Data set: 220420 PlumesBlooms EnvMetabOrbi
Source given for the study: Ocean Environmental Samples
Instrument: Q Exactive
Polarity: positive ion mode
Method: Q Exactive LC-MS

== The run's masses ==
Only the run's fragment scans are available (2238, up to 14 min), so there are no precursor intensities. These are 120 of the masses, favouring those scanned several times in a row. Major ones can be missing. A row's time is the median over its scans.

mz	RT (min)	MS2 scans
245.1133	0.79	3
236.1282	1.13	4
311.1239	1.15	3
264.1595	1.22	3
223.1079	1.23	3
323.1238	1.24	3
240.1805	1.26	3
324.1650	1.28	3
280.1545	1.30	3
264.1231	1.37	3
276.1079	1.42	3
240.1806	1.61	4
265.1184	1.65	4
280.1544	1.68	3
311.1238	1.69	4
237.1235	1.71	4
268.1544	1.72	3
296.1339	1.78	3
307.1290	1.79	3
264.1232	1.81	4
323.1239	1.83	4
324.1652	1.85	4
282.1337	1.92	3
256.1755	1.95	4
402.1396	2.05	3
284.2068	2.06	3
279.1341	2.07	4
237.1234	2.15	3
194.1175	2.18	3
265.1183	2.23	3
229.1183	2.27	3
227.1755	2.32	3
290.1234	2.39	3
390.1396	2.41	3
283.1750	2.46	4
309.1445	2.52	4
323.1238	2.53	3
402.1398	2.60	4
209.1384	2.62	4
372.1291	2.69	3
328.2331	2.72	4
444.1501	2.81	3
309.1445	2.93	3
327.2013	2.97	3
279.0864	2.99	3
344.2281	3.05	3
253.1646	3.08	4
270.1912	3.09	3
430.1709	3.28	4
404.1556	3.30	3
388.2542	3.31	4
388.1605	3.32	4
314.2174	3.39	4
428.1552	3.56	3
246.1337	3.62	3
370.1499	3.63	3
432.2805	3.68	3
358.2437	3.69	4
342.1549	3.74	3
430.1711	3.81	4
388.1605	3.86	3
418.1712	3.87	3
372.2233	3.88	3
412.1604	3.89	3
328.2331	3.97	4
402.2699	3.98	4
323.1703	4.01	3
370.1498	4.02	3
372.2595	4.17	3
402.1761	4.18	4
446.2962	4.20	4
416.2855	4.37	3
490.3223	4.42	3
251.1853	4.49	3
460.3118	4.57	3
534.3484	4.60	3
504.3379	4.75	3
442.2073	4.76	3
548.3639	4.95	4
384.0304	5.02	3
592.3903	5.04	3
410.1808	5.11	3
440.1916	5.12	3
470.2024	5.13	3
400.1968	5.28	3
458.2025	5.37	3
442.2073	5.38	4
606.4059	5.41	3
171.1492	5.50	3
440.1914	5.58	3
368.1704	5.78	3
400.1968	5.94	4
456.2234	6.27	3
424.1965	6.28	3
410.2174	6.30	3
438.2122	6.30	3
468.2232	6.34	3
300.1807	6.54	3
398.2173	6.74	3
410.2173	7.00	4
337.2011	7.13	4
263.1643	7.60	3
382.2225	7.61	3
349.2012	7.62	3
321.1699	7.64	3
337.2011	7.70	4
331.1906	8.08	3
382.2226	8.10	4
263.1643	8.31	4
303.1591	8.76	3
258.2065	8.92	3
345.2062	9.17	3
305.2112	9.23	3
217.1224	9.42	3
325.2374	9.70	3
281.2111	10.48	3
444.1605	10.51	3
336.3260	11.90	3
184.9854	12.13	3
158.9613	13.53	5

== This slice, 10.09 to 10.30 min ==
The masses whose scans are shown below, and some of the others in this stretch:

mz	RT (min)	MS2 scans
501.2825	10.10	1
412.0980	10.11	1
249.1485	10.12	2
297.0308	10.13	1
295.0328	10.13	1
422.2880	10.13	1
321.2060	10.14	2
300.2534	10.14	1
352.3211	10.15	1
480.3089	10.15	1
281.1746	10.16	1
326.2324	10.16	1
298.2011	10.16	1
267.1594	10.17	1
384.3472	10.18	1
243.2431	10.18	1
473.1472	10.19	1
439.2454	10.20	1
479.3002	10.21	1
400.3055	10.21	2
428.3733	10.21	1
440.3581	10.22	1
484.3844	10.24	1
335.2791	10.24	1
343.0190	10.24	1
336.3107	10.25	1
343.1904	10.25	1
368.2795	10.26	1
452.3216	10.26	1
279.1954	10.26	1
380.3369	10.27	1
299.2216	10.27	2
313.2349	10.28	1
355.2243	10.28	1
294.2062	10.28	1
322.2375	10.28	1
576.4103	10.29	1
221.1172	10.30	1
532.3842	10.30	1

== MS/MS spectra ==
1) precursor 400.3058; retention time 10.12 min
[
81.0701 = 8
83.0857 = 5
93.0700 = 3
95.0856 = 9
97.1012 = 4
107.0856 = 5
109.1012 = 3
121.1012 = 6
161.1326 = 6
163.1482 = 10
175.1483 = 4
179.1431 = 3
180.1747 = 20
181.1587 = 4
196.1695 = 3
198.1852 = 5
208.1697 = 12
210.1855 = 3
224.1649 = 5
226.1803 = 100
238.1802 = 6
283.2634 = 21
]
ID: Tentative composition C22H42NO5+.
Peaks:
283.2634 C18H35O2+ loss of C4H7NO3
238.1802 C14H24NO2+ loss of C8H18O3
226.1803 C13H24NO2+ loss of C9H18O3
224.1649 C13H22NO2+ loss of C9H20O3
208.1697 C13H22NO+ loss of C9H20O4
198.1852 C12H24NO+
180.1747 C12H22N+
175.1483 C13H19+
163.1482 C12H19+
161.1326 C12H17+
121.1012 C9H13+
107.0856 C8H11+
95.0856 C7H11+
83.0857 C6H11+
81.0701 C6H9+

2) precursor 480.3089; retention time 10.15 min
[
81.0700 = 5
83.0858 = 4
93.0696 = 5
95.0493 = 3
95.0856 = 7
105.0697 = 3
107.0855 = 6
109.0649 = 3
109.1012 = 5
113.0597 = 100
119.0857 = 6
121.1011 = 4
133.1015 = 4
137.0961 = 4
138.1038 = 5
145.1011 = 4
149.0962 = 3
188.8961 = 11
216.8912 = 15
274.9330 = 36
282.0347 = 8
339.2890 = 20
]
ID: Ion formula C23H47NO7P+; adduct and structure open.
Peaks:
339.2890 C21H39O3+ loss of C2H8NO4P
133.1015 C10H13+
119.0857 C9H11+
113.0597 C6H9O2+
109.1012 C8H13+
107.0855 C8H11+
95.0856 C7H11+
93.0696 C7H9+
81.0700 C6H9+

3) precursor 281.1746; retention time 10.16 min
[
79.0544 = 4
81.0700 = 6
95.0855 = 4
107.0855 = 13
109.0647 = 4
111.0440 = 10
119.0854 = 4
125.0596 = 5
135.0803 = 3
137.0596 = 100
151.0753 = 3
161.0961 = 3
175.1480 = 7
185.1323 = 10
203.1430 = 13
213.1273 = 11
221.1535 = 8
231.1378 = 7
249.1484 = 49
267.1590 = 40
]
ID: C16H25O4+; most likely C16H24O4 as [M+H]+. No structure assigned.
Peaks:
267.1590 C15H23O4+ loss of CH2
249.1484 C15H21O3+ loss of CH4O
231.1378 C15H19O2+
221.1535 C14H21O2+ loss of C2H4O2
213.1273 C15H17O+
203.1430 C14H19O+ loss of C2H6O3
185.1323 C14H17+
175.1480 C13H19+ loss of C3H6O4
137.0596 C8H9O2+ loss of C8H16O2
125.0596 C7H9O2+ loss of C9H16O2
119.0854 C9H11+ loss of C7H14O4
111.0440 C6H7O2+ loss of C10H18O2
107.0855 C8H11+ loss of C8H14O4
81.0700 C6H9+
79.0544 C6H7+

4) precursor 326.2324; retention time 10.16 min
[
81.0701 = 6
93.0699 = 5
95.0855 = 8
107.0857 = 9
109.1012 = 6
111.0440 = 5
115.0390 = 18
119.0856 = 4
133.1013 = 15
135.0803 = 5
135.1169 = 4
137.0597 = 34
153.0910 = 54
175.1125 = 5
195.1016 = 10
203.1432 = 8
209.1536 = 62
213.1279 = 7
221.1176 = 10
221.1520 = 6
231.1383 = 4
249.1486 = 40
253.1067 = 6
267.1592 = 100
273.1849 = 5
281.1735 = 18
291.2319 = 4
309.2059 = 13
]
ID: C18H32NO4+; most likely C18H28O4 as [M+NH4]+. No structure assigned.
Peaks:
309.2059 C18H29O4+ loss of NH3
273.1849 C18H25O2+ loss of 2 H2O + NH3
267.1592 C15H23O4+ loss of C3H9N
249.1486 C15H21O3+
231.1383 C15H19O2+
213.1279 C15H17O+
209.1536 C13H21O2+ loss of C5H11NO2
195.1016 C11H15O3+ loss of C7H17NO
175.1125 C12H15O+
153.0910 C9H13O2+ loss of C9H19NO2
137.0597 C8H9O2+ loss of C10H23NO2
135.1169 C10H15+ loss of C8H17NO4
135.0803 C9H11O+ loss of C9H21NO3
133.1013 C10H13+ loss of C8H19NO4
119.0856 C9H11+
115.0390 C5H7O3+
111.0440 C6H7O2+
109.1012 C8H13+
107.0857 C8H11+
95.0855 C7H11+
93.0699 C7H9+
81.0701 C6H9+

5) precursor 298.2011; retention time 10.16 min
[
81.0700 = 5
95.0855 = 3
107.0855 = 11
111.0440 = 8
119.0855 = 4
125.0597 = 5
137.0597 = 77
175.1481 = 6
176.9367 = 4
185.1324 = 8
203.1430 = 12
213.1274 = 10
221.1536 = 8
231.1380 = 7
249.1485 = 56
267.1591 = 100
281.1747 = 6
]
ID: Elutes with scan 3, and the two masses fit one molecule, C16H24O4, as [M+H]+ there and [M+NH4]+ here. That would make the ion C16H28NO4+.
Peaks:
281.1747 C16H25O4+ loss of NH3
267.1591 C15H23O4+ loss of CH5N
249.1485 C15H21O3+
231.1380 C15H19O2+
221.1536 C14H21O2+ loss of C2H7NO2
213.1274 C15H17O+
203.1430 C14H19O+
185.1324 C14H17+
175.1481 C13H19+ loss of C3H9NO4
137.0597 C8H9O2+ loss of C8H19NO2
125.0597 C7H9O2+ loss of C9H19NO2
111.0440 C6H7O2+ loss of C10H21NO2
107.0855 C8H11+ loss of C8H17NO4
81.0700 C6H9+

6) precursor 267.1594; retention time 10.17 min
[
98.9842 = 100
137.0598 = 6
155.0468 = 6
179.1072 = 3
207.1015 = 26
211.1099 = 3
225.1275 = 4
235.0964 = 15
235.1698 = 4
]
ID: Tentative composition C15H23O4+. Some main peaks are unassigned, so the spectrum may be mixed.

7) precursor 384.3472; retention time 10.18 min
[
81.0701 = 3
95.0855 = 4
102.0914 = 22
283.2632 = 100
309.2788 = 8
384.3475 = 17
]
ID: Tentative composition C23H46NO3+.
Peaks:
384.3475 C23H46NO3+ (precursor)
309.2788 C20H37O2+ loss of C3H9NO
283.2632 C18H35O2+ loss of C5H11NO
102.0914 C5H12NO+
Ranked candidates for C23H45NO3 [M+H]+:
0.10 2-[2-hydroxyethyl(methyl)amino]ethyl (Z)-octadec-9-enoate, CCCCCCCCC=CCCCCCCCC(=O)OCCN(C)CCO
0.03 Serinolamide A, CCCCCCCCCCCCCC=CCCC(=O)N(C)C(CO)COC
0.87 not listed

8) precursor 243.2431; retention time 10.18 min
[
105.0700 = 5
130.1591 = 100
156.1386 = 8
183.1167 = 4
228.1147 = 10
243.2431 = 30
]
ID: Ranked ion formulas (unconfirmed): C14H31N2O+, score 0.55. If right, neutral C14H30N2O, [M+H]+. Assuming C14H31N2O+: fragments: 156.1386 C9H18NO+, 130.1591 C8H20N+, 105.0700 C8H9+.

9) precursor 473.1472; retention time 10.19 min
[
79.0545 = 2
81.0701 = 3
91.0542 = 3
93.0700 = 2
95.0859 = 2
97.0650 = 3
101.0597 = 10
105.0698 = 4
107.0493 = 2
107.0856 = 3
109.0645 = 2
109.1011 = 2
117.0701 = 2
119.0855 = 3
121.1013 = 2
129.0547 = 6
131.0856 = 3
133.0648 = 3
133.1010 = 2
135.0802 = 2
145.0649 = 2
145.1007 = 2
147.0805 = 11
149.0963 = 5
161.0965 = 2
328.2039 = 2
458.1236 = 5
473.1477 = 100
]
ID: Ranked ion formulas (unconfirmed): C21H29O10S+, score 0.81. If right, neutral C21H28O10S, [M+H]+. Assuming C21H29O10S+: fragments: 161.0965 C11H13O+, 149.0963 C10H13O+, 147.0805 C10H11O+, 145.1007 C11H13+, 145.0649 C10H9O+, 135.0802 C9H11O+, 133.1010 C10H13+, 133.0648 C9H9O+, 131.0856 C10H11+, 129.0547 C6H9O3+, 121.1013 C9H13+, 119.0855 C9H11+, 117.0701 C9H9+, 109.1011 C8H13+, 109.0645 C7H9O+, 107.0856 C8H11+, 107.0493 C7H7O+, 105.0698 C8H9+, 101.0597 C5H9O2+, 97.0650 C6H9O+, 95.0859 C7H11+, 93.0700 C7H9+, 91.0542 C7H7+, 81.0701 C6H9+, 79.0545 C6H7+.

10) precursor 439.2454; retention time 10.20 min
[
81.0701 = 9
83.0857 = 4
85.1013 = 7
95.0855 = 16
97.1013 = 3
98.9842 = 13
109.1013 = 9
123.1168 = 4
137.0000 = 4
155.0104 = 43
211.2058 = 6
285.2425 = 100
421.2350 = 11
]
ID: Ion formula C20H40O8P+; adduct and structure open. Likely class: Glycerophospholipids.
Peaks:
421.2350 C20H38O7P+ loss of H2O
285.2425 C17H33O3+ loss of C3H7O5P
211.2058 C14H27O+
155.0104 C3H8O5P+
137.0000 C3H6O4P+
123.1168 C9H15+
109.1013 C8H13+
98.9842 H4O4P+
95.0855 C7H11+
85.1013 C6H13+
81.0701 C6H9+

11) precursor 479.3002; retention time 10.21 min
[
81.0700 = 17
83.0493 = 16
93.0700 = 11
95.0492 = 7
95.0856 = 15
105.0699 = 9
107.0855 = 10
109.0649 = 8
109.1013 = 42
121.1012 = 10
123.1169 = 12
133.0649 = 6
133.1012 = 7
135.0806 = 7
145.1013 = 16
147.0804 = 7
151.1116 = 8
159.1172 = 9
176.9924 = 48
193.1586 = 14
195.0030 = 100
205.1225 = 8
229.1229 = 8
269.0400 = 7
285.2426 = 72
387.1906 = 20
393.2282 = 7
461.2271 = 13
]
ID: Ion formula C27H43O7+; adduct and structure open.
Peaks:
393.2282 C22H33O6+ loss of C5H10O
285.2426 C17H33O3+ loss of C10H10O4
229.1229 C15H17O2+
205.1225 C13H17O2+
193.1586 C13H21O+
159.1172 C12H15+
151.1116 C10H15O+
147.0804 C10H11O+
145.1013 C11H13+
135.0806 C9H11O+
133.1012 C10H13+
133.0649 C9H9O+
123.1169 C9H15+
121.1012 C9H13+
109.1013 C8H13+
109.0649 C7H9O+
107.0855 C8H11+
105.0699 C8H9+
95.0856 C7H11+
95.0492 C6H7O+
93.0700 C7H9+
83.0493 C5H7O+
81.0700 C6H9+

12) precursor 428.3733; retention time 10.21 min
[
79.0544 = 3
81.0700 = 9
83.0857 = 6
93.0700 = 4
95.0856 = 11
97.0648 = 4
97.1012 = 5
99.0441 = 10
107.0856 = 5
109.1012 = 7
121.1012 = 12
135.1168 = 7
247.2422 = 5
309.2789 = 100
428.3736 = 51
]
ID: C25H50NO4+; most likely C25H50NO4 as [M]+. No structure assigned.
Peaks:
428.3736 C25H50NO4+ (precursor)
309.2789 C20H37O2+ loss of C5H13NO2
135.1168 C10H15+
121.1012 C9H13+
109.1012 C8H13+
107.0856 C8H11+
99.0441 C5H7O2+
97.1012 C7H13+
95.0856 C7H11+
93.0700 C7H9+
83.0857 C6H11+
81.0700 C6H9+

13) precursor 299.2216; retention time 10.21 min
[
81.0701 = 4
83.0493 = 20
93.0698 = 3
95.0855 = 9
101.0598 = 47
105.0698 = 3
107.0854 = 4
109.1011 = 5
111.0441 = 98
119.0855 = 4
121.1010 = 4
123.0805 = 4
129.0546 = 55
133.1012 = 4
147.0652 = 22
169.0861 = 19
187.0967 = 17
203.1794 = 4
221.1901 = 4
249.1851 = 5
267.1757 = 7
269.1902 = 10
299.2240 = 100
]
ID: Ranked ion formulas (unconfirmed): C17H31O4+, score 0.85. If right, neutral C17H30O4, [M+H]+. Assuming C17H31O4+: assigned product ions: 249.1851 C16H25O2+, 221.1901 C15H25O+, 203.1794 C15H23+, 187.0967 C9H15O4+, 169.0861 C9H13O3+, 147.0652 C6H11O4+, 133.1012 C10H13+, 129.0546 C6H9O3+, 121.1010 C9H13+, 119.0855 C9H11+, 111.0441 C6H7O2+, 109.1011 C8H13+, 101.0598 C5H9O2+, 95.0855 C7H11+, 83.0493 C5H7O+.

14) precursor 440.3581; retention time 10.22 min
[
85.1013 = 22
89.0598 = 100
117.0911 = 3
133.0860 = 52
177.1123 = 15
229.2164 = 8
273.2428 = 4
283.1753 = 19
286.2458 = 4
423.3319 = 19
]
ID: C22H50NO7+; most likely C22H46O7 as [M+NH4]+. No structure assigned.
Peaks:
423.3319 C22H47O7+ loss of NH3
283.1753 C12H27O7+ loss of C10H23N
229.2164 C14H29O2+
177.1123 C8H17O4+
133.0860 C6H13O3+
89.0598 C4H9O2+
85.1013 C6H13+
Ranked candidates for C22H46O7 [M+NH4]+:
0.45 CCCCCCCCCCOCCOCCOCCOCCOCCOCCO
0.06 CC(C)CCCCCCCOCCOCCOCCOCCOCCOCCO
0.49 not listed

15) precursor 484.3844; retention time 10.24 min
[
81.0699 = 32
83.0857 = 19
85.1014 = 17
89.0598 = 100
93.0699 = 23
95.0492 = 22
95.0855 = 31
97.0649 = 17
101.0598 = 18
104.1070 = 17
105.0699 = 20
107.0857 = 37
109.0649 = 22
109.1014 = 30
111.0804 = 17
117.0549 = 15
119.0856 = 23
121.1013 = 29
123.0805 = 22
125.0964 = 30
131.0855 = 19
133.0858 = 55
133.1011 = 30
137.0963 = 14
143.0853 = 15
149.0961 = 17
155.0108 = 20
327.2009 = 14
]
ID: [M+NH4]+ of C24H50O8; a weak lead is CCCCCCCCCCOCCOCCOCCOCCOCCOCCOCCO or something close to it. A better scan would help confirm this.
Peaks:
327.2009 C14H31O8+ loss of C10H23N
149.0961 C10H13O+
143.0853 C11H11+
137.0963 C9H13O+
133.1011 C10H13+
133.0858 C6H13O3+
131.0855 C10H11+
125.0964 C8H13O+
123.0805 C8H11O+
121.1013 C9H13+
119.0856 C9H11+
117.0549 C5H9O3+
111.0804 C7H11O+
109.1014 C8H13+
109.0649 C7H9O+
107.0857 C8H11+
105.0699 C8H9+
101.0598 C5H9O2+
97.0649 C6H9O+
95.0855 C7H11+
95.0492 C6H7O+
93.0699 C7H9+
89.0598 C4H9O2+
85.1014 C6H13+
83.0857 C6H11+
81.0699 C6H9+

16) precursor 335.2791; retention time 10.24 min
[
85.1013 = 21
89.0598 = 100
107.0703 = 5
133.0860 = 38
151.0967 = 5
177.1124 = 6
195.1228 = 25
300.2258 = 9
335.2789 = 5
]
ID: C18H39O5+; most likely C18H38O5 as [M+H]+. No structure assigned.
Peaks:
335.2789 C18H39O5+ (precursor)
195.1228 C8H19O5+ loss of C10H20
151.0967 C6H15O4+ loss of C12H24O
107.0703 C4H11O3+
85.1013 C6H13+

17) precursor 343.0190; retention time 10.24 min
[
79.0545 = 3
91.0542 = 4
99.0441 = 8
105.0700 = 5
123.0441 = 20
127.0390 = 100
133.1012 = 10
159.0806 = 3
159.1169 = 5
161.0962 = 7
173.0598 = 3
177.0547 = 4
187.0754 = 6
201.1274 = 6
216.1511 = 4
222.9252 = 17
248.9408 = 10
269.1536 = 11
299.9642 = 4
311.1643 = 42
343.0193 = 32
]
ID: Small ions: 133.1012 C10H13+, 127.0390 C6H7O3+, 123.0441 C7H7O2+, 99.0441 C5H7O2+.

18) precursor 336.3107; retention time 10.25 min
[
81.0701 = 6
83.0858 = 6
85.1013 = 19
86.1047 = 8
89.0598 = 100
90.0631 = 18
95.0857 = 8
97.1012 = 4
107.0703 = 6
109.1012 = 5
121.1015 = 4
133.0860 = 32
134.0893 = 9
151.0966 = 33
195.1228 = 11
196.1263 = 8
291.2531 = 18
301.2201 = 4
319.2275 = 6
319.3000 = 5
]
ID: [M+NH4]+ of C18H38O4; probably Triethylene Glycol Monododecyl Ether, CCCCCCCCCCCCOCCOCCOCCO or a near isomer.
Peaks:
291.2531 C16H35O4+ loss of C2H7N
151.0966 C6H15O4+ loss of C12H27N
109.1012 C8H13+
107.0703 C4H11O3+
95.0857 C7H11+
85.1013 C6H13+
83.0858 C6H11+
81.0701 C6H9+
Ranked candidates for C18H38O4 [M+NH4]+:
0.31 Triethylene Glycol Monododecyl Ether, CCCCCCCCCCCCOCCOCCOCCO
0.69 not listed

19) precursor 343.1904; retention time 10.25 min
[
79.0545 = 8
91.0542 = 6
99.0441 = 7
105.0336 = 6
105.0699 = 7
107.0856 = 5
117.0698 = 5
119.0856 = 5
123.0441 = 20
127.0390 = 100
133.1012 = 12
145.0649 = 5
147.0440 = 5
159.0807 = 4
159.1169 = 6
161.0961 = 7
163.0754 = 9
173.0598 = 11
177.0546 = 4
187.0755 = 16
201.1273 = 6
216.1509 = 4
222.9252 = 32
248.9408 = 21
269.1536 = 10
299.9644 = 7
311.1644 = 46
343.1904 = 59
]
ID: Ion formula C21H27O4+; adduct and structure open.
Peaks:
343.1904 C21H27O4+ (precursor)
311.1644 C20H23O3+ loss of CH4O
269.1536 C18H21O2+ loss of C3H6O2
201.1273 C14H17O+ loss of C7H10O3
187.0755 C12H11O2+ loss of C9H16O2
177.0546 C10H9O3+ loss of C11H18O
173.0598 C11H9O2+ loss of C10H18O2
163.0754 C10H11O2+ loss of C11H16O2
161.0961 C11H13O+ loss of C10H14O3
159.1169 C12H15+ loss of C9H12O4
147.0440 C9H7O2+ loss of C12H20O2
145.0649 C10H9O+ loss of C11H18O3
133.1012 C10H13+
127.0390 C6H7O3+
123.0441 C7H7O2+
119.0856 C9H11+
117.0698 C9H9+
107.0856 C8H11+
105.0699 C8H9+
105.0336 C7H5O+
99.0441 C5H7O2+
91.0542 C7H7+
79.0545 C6H7+

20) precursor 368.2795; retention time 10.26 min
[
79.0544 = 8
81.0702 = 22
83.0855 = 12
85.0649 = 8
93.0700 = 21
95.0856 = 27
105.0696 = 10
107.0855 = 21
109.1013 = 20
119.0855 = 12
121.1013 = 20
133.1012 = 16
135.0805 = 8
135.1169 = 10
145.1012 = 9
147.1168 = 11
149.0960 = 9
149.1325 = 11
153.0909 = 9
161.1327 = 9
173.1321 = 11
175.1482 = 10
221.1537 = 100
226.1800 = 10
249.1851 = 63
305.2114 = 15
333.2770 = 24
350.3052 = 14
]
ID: C21H38NO4+; most likely C21H34O4 as [M+NH4]+. No structure assigned.
Peaks:
305.2114 C19H29O3+
249.1851 C16H25O2+ loss of C5H13NO2
226.1800 C13H24NO2+ loss of C8H14O2
221.1537 C14H21O2+ loss of C7H17NO2
175.1482 C13H19+ loss of C8H19NO4
173.1321 C13H17+
161.1327 C12H17+
153.0909 C9H13O2+
149.1325 C11H17+
149.0960 C10H13O+
147.1168 C11H15+
145.1012 C11H13+
135.1169 C10H15+
135.0805 C9H11O+
133.1012 C10H13+
121.1013 C9H13+
119.0855 C9H11+
109.1013 C8H13+
107.0855 C8H11+
105.0696 C8H9+
95.0856 C7H11+
93.0700 C7H9+
85.0649 C5H9O+
83.0855 C6H11+
81.0702 C6H9+
79.0544 C6H7+

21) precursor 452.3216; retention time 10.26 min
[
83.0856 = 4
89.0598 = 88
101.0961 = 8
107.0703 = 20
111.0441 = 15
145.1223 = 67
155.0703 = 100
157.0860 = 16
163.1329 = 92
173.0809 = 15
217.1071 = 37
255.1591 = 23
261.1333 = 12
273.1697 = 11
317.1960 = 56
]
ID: Likely Bis[2-(2-butoxyethoxy)ethyl] hexandioate, CCCCOCCOCCOC(=O)CCCCC(=O)OCCOCCOCCCC (C22H42O8, [M+NH4]+).
Peaks:
217.1071 C10H17O5+
173.0809 C8H13O4+
163.1329 C8H19O3+
157.0860 C8H13O3+
155.0703 C8H11O3+
145.1223 C8H17O2+
111.0441 C6H7O2+
107.0703 C4H11O3+
101.0961 C6H13O+
89.0598 C4H9O2+
83.0856 C6H11+
Ranked candidates for C22H42O8 [M+NH4]+:
0.70 Bis[2-(2-butoxyethoxy)ethyl] hexandioate, CCCCOCCOCCOC(=O)CCCCC(=O)OCCOCCOCCCC
0.03 bis[2-(2-butoxyethoxy)ethyl] 2-propylpropanedioate, CCCCOCCOCCOC(=O)C(CCC)C(=O)OCCOCCOCCCC
0.27 not listed

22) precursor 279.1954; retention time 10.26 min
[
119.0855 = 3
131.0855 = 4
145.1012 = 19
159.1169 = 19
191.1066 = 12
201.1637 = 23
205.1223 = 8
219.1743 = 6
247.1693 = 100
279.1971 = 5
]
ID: Ion formula C17H27O3+; adduct and structure open.
Peaks:
279.1971 C17H27O3+ (precursor)
247.1693 C16H23O2+ loss of CH4O
219.1743 C15H23O+ loss of C2H4O2
205.1223 C13H17O2+ loss of C4H10O
201.1637 C15H21+ loss of C2H6O3
191.1066 C12H15O2+ loss of C5H12O
159.1169 C12H15+ loss of C5H12O3
145.1012 C11H13+ loss of C6H14O3

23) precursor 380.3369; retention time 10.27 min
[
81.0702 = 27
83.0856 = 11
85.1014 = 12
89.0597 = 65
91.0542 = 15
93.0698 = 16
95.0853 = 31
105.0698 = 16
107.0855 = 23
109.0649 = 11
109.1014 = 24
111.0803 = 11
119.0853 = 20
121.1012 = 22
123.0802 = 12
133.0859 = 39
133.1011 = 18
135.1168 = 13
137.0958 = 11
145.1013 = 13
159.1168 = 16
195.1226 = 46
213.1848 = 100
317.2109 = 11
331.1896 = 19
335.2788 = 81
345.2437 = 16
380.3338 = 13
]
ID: Tentative composition C20H46NO5+.
Peaks:
380.3338 C20H46NO5+ (precursor)
335.2788 C18H39O5+ loss of C2H7N
195.1226 C8H19O5+ loss of C12H27N
159.1168 C12H15+
145.1013 C11H13+
137.0958 C9H13O+
135.1168 C10H15+
133.1011 C10H13+
123.0802 C8H11O+
121.1012 C9H13+
119.0853 C9H11+
111.0803 C7H11O+
109.1014 C8H13+
109.0649 C7H9O+
107.0855 C8H11+
105.0698 C8H9+
95.0853 C7H11+
93.0698 C7H9+
91.0542 C7H7+
85.1014 C6H13+
83.0856 C6H11+
81.0702 C6H9+

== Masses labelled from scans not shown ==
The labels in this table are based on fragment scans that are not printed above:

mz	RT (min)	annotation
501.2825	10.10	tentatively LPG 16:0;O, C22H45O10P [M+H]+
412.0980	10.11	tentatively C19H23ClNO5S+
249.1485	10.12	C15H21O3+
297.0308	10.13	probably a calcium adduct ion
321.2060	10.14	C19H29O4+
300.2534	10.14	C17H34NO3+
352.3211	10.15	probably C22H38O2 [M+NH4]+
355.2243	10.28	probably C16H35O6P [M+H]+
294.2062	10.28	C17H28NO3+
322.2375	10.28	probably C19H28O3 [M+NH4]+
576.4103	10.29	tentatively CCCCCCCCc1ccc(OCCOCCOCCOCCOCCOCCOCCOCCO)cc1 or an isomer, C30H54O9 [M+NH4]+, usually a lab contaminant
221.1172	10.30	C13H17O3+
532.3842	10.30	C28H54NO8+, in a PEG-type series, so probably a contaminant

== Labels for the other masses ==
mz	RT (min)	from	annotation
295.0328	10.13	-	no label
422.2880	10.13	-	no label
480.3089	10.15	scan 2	C23H47NO7P+
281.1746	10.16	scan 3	probably C16H24O4 [M+H]+
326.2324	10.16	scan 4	probably C18H28O4 [M+NH4]+
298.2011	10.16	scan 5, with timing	probably [M+NH4]+ of the molecule that gives 281.1746 (C16H24O4)
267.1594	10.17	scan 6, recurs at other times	tentatively C15H23O4+ (the spectrum may be mixed) (perhaps background, or a peak's tail)
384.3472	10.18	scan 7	tentatively C23H46NO3+
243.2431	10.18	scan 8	no label
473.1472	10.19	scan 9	no label
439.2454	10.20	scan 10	C20H40O8P+
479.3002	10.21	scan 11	C27H43O7+
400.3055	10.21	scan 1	tentatively C22H42NO5+, in a PEG-type series, so probably a contaminant
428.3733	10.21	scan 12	probably C25H50NO4 [M]+
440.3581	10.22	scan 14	probably C22H46O7 [M+NH4]+
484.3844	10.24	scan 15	tentatively CCCCCCCCCCOCCOCCOCCOCCOCCOCCOCCO or an isomer, C24H50O8 [M+NH4]+, usually a lab contaminant
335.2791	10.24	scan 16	probably C18H38O5 [M+H]+
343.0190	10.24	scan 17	no label
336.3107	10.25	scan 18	likely Triethylene Glycol Monododecyl Ether or an isomer, C18H38O4 [M+NH4]+, usually a lab contaminant
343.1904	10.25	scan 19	C21H27O4+
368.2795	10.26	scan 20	probably C21H34O4 [M+NH4]+
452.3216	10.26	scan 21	likely Bis[2-(2-butoxyethoxy)ethyl] hexandioate, C22H42O8 [M+NH4]+, usually a lab contaminant
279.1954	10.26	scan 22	C17H27O3+
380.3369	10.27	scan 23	tentatively C20H46NO5+
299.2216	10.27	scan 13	no label
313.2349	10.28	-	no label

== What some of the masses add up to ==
- At 10.16 min, 2 masses probably come from one molecule, C16H24O4: 281.1746 [M+H]+ and 298.2011 [M+NH4]+.